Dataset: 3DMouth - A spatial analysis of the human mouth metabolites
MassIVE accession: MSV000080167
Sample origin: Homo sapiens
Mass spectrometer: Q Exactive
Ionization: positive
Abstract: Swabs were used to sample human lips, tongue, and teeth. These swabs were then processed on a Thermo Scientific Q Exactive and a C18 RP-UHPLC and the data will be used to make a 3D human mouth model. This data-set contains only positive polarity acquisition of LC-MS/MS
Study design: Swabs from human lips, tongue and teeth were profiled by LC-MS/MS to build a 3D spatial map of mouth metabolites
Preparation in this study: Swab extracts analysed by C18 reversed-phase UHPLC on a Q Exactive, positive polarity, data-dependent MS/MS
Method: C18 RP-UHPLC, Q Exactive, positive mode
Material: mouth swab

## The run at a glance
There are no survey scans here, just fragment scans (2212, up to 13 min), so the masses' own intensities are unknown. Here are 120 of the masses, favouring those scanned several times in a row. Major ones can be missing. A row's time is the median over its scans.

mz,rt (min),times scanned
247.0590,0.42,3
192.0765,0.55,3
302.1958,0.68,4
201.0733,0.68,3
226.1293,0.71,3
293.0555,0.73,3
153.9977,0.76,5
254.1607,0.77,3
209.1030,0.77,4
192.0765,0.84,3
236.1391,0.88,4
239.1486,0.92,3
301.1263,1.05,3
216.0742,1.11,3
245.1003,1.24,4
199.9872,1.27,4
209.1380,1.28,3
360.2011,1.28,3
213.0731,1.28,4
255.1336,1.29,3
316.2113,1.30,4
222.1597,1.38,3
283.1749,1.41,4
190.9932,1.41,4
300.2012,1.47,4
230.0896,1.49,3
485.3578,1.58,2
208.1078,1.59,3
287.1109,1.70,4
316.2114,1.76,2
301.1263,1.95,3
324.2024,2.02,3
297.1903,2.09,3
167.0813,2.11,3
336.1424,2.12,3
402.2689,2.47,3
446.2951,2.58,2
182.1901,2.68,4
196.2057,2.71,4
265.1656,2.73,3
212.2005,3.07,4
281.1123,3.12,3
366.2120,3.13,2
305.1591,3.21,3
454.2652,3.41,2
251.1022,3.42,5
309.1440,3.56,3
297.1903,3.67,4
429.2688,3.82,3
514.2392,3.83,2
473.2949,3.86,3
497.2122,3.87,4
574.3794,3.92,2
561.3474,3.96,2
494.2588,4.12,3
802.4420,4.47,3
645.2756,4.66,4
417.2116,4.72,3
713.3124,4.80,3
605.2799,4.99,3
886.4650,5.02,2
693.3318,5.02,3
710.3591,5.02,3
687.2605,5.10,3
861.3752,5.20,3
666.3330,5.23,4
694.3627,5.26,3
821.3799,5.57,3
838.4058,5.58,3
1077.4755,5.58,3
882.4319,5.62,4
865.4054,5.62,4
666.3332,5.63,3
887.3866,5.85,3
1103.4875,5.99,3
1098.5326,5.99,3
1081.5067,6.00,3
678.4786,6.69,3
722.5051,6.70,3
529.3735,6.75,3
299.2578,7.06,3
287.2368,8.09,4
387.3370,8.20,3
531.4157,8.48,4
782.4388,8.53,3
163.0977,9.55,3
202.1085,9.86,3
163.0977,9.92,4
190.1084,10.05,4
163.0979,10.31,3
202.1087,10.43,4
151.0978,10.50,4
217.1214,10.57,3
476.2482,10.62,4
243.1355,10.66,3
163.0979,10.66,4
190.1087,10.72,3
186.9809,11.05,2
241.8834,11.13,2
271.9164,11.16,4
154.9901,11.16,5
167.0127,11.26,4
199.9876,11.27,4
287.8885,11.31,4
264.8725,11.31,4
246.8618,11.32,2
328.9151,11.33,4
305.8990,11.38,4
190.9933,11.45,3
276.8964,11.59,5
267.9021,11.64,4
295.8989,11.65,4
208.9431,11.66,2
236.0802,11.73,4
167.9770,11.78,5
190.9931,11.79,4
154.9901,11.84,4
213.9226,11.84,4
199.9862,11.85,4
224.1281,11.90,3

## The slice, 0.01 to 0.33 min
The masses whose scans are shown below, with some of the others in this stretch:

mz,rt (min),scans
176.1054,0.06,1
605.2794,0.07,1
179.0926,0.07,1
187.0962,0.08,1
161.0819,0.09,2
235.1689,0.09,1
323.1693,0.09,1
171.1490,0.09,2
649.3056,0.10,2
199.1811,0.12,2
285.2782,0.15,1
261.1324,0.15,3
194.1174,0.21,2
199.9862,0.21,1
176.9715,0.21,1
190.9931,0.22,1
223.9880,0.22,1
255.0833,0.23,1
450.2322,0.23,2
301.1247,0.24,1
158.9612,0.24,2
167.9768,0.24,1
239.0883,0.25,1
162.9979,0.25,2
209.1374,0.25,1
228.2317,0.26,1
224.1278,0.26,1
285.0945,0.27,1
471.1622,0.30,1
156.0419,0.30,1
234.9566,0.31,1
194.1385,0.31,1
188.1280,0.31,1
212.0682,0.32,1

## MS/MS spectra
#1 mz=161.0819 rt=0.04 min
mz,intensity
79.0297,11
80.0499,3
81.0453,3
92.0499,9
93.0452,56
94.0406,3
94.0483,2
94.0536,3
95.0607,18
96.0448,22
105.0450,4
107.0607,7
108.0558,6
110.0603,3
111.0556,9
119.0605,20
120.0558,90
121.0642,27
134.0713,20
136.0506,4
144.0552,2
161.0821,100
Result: Composition C8H9N4+; not identified further. Estimated probability 1.00.
Peak formulas, by exact mass: 79.0297 = C4H3N2+ (C4H6N2 lost) | 92.0499 = C6H6N+ (C2H3N3 lost) | 93.0452 = C5H5N2+ (C3H4N2 lost) | 95.0607 = C5H7N2+ (C3H2N2 lost) | 107.0607 = C6H7N2+ (C2H2N2 lost) | 108.0558 = C5H6N3+ (C3H3N lost) | 119.0605 = C7H7N2+ (CH2N2 lost) | 120.0558 = C6H6N3+ (C2H3N lost) | 134.0713 = C7H8N3+ (HCN lost) | 161.0821 = C8H9N4+ (precursor)

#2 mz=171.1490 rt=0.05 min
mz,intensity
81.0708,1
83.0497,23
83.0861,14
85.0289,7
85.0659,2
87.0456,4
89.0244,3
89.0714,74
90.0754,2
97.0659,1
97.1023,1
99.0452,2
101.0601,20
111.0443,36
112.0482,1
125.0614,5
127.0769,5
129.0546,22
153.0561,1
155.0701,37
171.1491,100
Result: Ion formula probably C9H19N2O+.

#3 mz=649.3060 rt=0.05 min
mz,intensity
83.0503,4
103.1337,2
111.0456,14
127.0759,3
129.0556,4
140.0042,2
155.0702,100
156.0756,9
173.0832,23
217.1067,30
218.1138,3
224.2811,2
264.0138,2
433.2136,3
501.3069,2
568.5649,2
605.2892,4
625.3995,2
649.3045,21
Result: Ion formula probably C30H49O15+. Estimated probability 0.66.
Peak formulas, by exact mass: 111.0456 = C6H7O2+ | 217.1067 = C10H17O5+ | 649.3045 = C30H49O15+ (precursor)
Ranked candidates for C30H48O15 [M+H]+: 22% O=C1CCCCC(=O)OCCOCCOC(=O)CCCCC(=O)OCCOCCOC(=O)CCCCC(=O)OCCOCCO1 (in silico) | 78% not listed

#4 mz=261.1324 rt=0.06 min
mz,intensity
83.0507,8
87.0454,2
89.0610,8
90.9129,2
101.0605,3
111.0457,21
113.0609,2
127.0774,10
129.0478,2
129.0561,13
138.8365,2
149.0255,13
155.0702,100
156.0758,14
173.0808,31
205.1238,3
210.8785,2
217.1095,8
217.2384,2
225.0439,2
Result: Reads as magnesium adduct ion (MgC12H19N3O2+). Estimated probability 0.65.

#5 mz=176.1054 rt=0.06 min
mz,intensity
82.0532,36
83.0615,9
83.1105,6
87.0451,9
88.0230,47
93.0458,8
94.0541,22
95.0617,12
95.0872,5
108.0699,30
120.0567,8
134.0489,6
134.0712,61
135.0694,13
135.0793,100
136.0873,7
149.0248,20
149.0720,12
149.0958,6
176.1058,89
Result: Ion formula probably C11H14NO+. This scan alone may not settle the call.

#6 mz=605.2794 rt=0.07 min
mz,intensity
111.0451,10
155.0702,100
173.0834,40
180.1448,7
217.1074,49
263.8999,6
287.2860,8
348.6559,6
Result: Ion formula probably C28H45O14+. Estimated probability 0.75.
Peak formulas, by exact mass: 111.0451 = C6H7O2+ | 217.1074 = C10H17O5+

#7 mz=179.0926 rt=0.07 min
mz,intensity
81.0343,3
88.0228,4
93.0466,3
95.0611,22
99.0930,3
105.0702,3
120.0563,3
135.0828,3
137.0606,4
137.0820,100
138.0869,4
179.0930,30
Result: Likely formula C8H10N4O ([M+H]+, ion C8H11N4O+). Estimated probability 0.89.
Peak formulas, by exact mass: 95.0611 = C5H7N2+ (C3H4N2O lost) | 137.0820 = C6H9N4+ (C2H2O lost) | 179.0930 = C8H11N4O+ (precursor)

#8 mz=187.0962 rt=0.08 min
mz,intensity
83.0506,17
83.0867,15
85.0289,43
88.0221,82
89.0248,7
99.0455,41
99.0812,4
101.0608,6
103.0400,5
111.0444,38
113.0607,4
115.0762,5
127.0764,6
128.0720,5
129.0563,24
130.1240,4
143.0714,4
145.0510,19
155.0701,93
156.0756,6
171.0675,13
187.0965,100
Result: Likely formula C9H14O4 ([M+H]+, ion C9H15O4+). Estimated probability 0.72.
Peak formulas, by exact mass: 83.0506 = C5H7O+ (C4H8O3 lost) | 83.0867 = C6H11+ (C3H4O4 lost) | 85.0289 = C4H5O2+ (C5H10O2 lost) | 99.0455 = C5H7O2+ (C4H8O2 lost) | 99.0812 = C6H11O+ (C3H4O3 lost) | 101.0608 = C5H9O2+ (C4H6O2 lost) | 103.0400 = C4H7O3+ (C5H8O lost) | 111.0444 = C6H7O2+ (C3H8O2 lost) | 113.0607 = C6H9O2+ (C3H6O2 lost) | 115.0762 = C6H11O2+ (C3H4O2 lost) | 127.0764 = C7H11O2+ (C2H4O2 lost) | 129.0563 = C6H9O3+ (C3H6O lost) | 143.0714 = C7H11O3+ (C2H4O lost) | 145.0510 = C6H9O4+ (C3H6 lost) | 187.0965 = C9H15O4+ (precursor)
Ranked candidates for C9H14O4 [M+H]+: 16% 4-(1-methoxyethoxy)-2,5-dimethylfuran-3-one, COC(C)OC1=C(C)OC(C)C1=O | 84% not listed

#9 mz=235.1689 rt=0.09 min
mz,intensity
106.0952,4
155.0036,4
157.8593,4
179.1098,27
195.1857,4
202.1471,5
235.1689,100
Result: Composition C15H23O2+; not identified further. This scan alone may not settle the call.

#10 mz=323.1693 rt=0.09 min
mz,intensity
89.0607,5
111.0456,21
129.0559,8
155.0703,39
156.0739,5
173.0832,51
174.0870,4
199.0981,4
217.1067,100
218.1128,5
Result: Composition C14H27O8+; not identified further. Estimated probability 0.98.
Peak formulas, by exact mass: 89.0607 = C4H9O2+ | 111.0456 = C6H7O2+ | 129.0559 = C6H9O3+ (C8H18O5 lost) | 217.1067 = C10H17O5+ (C4H10O3 lost)

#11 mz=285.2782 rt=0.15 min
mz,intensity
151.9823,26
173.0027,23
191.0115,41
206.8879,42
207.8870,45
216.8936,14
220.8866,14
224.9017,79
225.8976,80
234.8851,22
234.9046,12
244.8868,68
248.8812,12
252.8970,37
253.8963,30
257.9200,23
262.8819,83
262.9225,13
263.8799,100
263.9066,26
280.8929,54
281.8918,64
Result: Likely inorganic or metal-containing ion. Estimated probability 0.80.

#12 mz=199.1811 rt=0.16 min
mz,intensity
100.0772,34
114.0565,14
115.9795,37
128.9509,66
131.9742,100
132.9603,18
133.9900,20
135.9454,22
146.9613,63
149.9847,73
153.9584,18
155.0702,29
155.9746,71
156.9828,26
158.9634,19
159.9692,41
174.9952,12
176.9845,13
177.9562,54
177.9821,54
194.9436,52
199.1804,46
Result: Likely inorganic or metal-containing ion. This scan alone may not settle the call. Estimated probability 0.78.

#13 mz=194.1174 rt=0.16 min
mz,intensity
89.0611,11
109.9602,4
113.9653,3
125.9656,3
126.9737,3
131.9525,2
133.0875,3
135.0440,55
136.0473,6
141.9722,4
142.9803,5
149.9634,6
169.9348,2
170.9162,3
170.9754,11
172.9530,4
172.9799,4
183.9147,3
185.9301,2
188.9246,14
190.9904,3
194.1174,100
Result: Composition C11H16NO2+; not identified further. Estimated probability 0.90.
Peak formulas, by exact mass: 135.0440 = C8H7O2+ (C3H9N lost) | 194.1174 = C11H16NO2+ (precursor)

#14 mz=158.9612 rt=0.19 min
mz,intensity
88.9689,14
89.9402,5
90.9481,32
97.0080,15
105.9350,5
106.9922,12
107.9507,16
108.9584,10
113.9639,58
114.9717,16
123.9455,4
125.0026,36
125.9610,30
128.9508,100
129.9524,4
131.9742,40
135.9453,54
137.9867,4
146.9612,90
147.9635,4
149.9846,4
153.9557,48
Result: Likely inorganic or metal-containing ion. Estimated probability 0.80.

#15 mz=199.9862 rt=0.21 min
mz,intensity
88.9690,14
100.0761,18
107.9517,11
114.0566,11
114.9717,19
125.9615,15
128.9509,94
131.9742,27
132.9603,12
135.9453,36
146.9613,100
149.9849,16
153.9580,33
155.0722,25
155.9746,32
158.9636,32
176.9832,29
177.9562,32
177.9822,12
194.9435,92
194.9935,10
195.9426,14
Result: Likely inorganic or metal-containing ion. Estimated probability 0.80.

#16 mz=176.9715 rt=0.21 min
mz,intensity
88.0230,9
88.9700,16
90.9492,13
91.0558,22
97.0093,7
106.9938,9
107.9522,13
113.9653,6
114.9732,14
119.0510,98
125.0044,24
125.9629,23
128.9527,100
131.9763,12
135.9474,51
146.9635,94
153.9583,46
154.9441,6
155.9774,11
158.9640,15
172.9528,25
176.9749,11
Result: Likely inorganic or metal-containing ion. Estimated probability 0.80.

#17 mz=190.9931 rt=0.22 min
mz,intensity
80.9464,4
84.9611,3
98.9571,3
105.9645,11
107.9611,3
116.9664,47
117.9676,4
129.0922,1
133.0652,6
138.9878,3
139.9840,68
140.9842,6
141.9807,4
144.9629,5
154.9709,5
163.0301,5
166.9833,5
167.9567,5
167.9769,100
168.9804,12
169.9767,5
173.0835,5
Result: Likely inorganic or metal-containing ion. Estimated probability 0.80.

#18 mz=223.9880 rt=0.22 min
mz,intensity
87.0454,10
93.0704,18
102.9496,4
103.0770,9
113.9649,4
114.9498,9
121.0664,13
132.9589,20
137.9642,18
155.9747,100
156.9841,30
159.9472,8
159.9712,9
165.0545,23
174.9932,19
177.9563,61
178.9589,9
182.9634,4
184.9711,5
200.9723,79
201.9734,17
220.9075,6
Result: Likely inorganic or metal-containing ion. Estimated probability 0.80.

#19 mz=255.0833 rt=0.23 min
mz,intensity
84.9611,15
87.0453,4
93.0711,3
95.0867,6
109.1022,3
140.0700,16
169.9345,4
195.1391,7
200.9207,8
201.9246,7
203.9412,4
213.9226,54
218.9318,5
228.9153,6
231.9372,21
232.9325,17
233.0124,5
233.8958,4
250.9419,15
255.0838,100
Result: Ion formula probably C10H16NaO6+. Another ion of the same compound would help confirm this. Some main peaks are unassigned, so the spectrum may be mixed.

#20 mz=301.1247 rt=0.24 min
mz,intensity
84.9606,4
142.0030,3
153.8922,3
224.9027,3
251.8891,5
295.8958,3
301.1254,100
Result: Ion formula probably C12H22NaO7+. This scan alone may not settle the call.

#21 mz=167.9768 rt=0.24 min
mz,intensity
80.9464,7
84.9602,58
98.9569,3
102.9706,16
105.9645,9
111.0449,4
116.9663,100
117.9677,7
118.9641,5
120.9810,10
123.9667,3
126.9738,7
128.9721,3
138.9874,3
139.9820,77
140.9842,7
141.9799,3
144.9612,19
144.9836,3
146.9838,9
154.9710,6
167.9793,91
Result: Likely inorganic or metal-containing ion. Estimated probability 0.80.

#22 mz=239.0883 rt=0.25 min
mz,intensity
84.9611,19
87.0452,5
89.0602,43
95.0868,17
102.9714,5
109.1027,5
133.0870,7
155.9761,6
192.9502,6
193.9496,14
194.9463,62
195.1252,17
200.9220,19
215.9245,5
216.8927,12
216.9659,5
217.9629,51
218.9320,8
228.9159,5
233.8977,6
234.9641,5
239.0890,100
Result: Ion formula probably C10H16NaO5+. Another ion of the same compound would help confirm this. Some main peaks are unassigned, so the spectrum may be mixed.

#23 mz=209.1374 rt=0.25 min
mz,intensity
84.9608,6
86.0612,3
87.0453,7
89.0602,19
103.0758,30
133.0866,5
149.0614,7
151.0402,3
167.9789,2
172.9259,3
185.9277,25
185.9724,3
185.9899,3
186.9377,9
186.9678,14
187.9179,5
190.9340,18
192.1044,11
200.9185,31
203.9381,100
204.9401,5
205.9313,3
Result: Composition C9H21O5+; not identified further. Some main peaks are unassigned, so the spectrum may be mixed.

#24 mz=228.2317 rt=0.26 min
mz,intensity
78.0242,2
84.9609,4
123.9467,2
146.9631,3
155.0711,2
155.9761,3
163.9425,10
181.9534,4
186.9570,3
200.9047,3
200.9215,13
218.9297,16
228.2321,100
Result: Ion formula probably C14H30NO+. This scan alone may not settle the call.

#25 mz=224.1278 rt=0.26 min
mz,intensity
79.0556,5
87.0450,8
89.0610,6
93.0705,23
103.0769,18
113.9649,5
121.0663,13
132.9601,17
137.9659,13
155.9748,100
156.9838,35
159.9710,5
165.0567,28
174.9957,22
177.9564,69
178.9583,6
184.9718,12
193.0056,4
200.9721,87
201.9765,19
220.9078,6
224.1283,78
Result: Composition C12H18NO3+; not identified further. This scan alone may not settle the call. Some main peaks are unassigned, so the spectrum may be mixed.

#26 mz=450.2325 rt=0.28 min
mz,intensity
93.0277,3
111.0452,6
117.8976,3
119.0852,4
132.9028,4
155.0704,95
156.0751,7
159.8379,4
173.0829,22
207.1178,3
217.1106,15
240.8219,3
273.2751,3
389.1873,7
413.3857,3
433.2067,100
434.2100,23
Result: [M+NH4]+ of C20H32O10, probably 1,4,7,14,17,20-hexaoxacyclohexacosane-8,13,21,26-tetrone, O=C1CCCCC(=O)OCCOCCOC(=O)CCCCC(=O)OCCOCCO1. Estimated probability 0.72.
Peak formulas, by exact mass: 111.0452 = C6H7O2+ | 173.0829 = C8H13O4+ | 433.2067 = C20H33O10+ (NH3 lost)
Ranked candidates for C20H32O10 [M+NH4]+: 72% 1,4,7,14,17,20-hexaoxacyclohexacosane-8,13,21,26-tetrone, O=C1CCCCC(=O)OCCOCCOC(=O)CCCCC(=O)OCCOCCO1 | 28% not listed

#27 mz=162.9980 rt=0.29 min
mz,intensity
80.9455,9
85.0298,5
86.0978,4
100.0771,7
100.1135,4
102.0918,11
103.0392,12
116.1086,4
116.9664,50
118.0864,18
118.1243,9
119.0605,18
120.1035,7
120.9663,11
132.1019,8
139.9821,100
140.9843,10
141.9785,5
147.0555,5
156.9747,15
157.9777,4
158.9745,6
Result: Likely inorganic or metal-containing ion. Estimated probability 0.80.

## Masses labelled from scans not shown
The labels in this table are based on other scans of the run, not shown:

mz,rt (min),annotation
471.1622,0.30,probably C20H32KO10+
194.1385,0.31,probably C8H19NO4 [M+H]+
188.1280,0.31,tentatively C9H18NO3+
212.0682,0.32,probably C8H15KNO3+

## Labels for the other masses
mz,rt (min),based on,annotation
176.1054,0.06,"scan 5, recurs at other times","tentatively C11H14NO+ (perhaps background, or a peak's tail)"
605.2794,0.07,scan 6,tentatively C28H45O14+
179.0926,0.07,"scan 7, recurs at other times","probably C8H10N4O [M+H]+ (perhaps background, or a peak's tail)"
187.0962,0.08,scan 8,probably C9H14O4 [M+H]+
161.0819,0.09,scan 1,C8H9N4+
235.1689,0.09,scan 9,probably C15H23O2+
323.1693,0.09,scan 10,C14H27O8+
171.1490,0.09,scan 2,tentatively C9H19N2O+
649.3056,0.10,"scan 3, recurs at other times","tentatively C30H49O15+ (perhaps background, or a peak's tail)"
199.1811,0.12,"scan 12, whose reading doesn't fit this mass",not assigned
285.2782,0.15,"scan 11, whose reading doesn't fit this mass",not assigned
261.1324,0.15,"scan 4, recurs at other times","probably a magnesium adduct ion (perhaps background, or a peak's tail)"
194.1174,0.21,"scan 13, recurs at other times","C11H16NO2+ (perhaps background, or a peak's tail)"
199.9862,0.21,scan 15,probably an inorganic or metal-containing ion
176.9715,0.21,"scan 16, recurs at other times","probably an inorganic or metal-containing ion (perhaps background, or a peak's tail)"
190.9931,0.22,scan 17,probably an inorganic or metal-containing ion
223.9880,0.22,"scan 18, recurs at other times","probably an inorganic or metal-containing ion (perhaps background, or a peak's tail)"
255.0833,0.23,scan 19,tentatively C10H16NaO6+ (the spectrum may be mixed)
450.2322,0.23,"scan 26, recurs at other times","likely 1,4,7,14,17,20-hexaoxacyclohexacosane-8,13,21,26-tetrone, C20H32O10 [M+NH4]+, usually a lab contaminant (perhaps background, or a peak's tail)"
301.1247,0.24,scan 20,tentatively C12H22NaO7+
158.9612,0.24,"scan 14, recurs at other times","probably an inorganic or metal-containing ion (perhaps background, or a peak's tail)"
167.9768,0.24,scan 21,probably an inorganic or metal-containing ion
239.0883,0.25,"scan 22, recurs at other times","tentatively C10H16NaO5+ (the spectrum may be mixed) (perhaps background, or a peak's tail)"
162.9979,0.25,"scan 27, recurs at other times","probably an inorganic or metal-containing ion (perhaps background, or a peak's tail)"
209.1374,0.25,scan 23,probably C9H21O5+ (the spectrum may be mixed)
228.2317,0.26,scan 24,tentatively C14H30NO+
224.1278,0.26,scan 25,probably C12H18NO3+ (the spectrum may be mixed)
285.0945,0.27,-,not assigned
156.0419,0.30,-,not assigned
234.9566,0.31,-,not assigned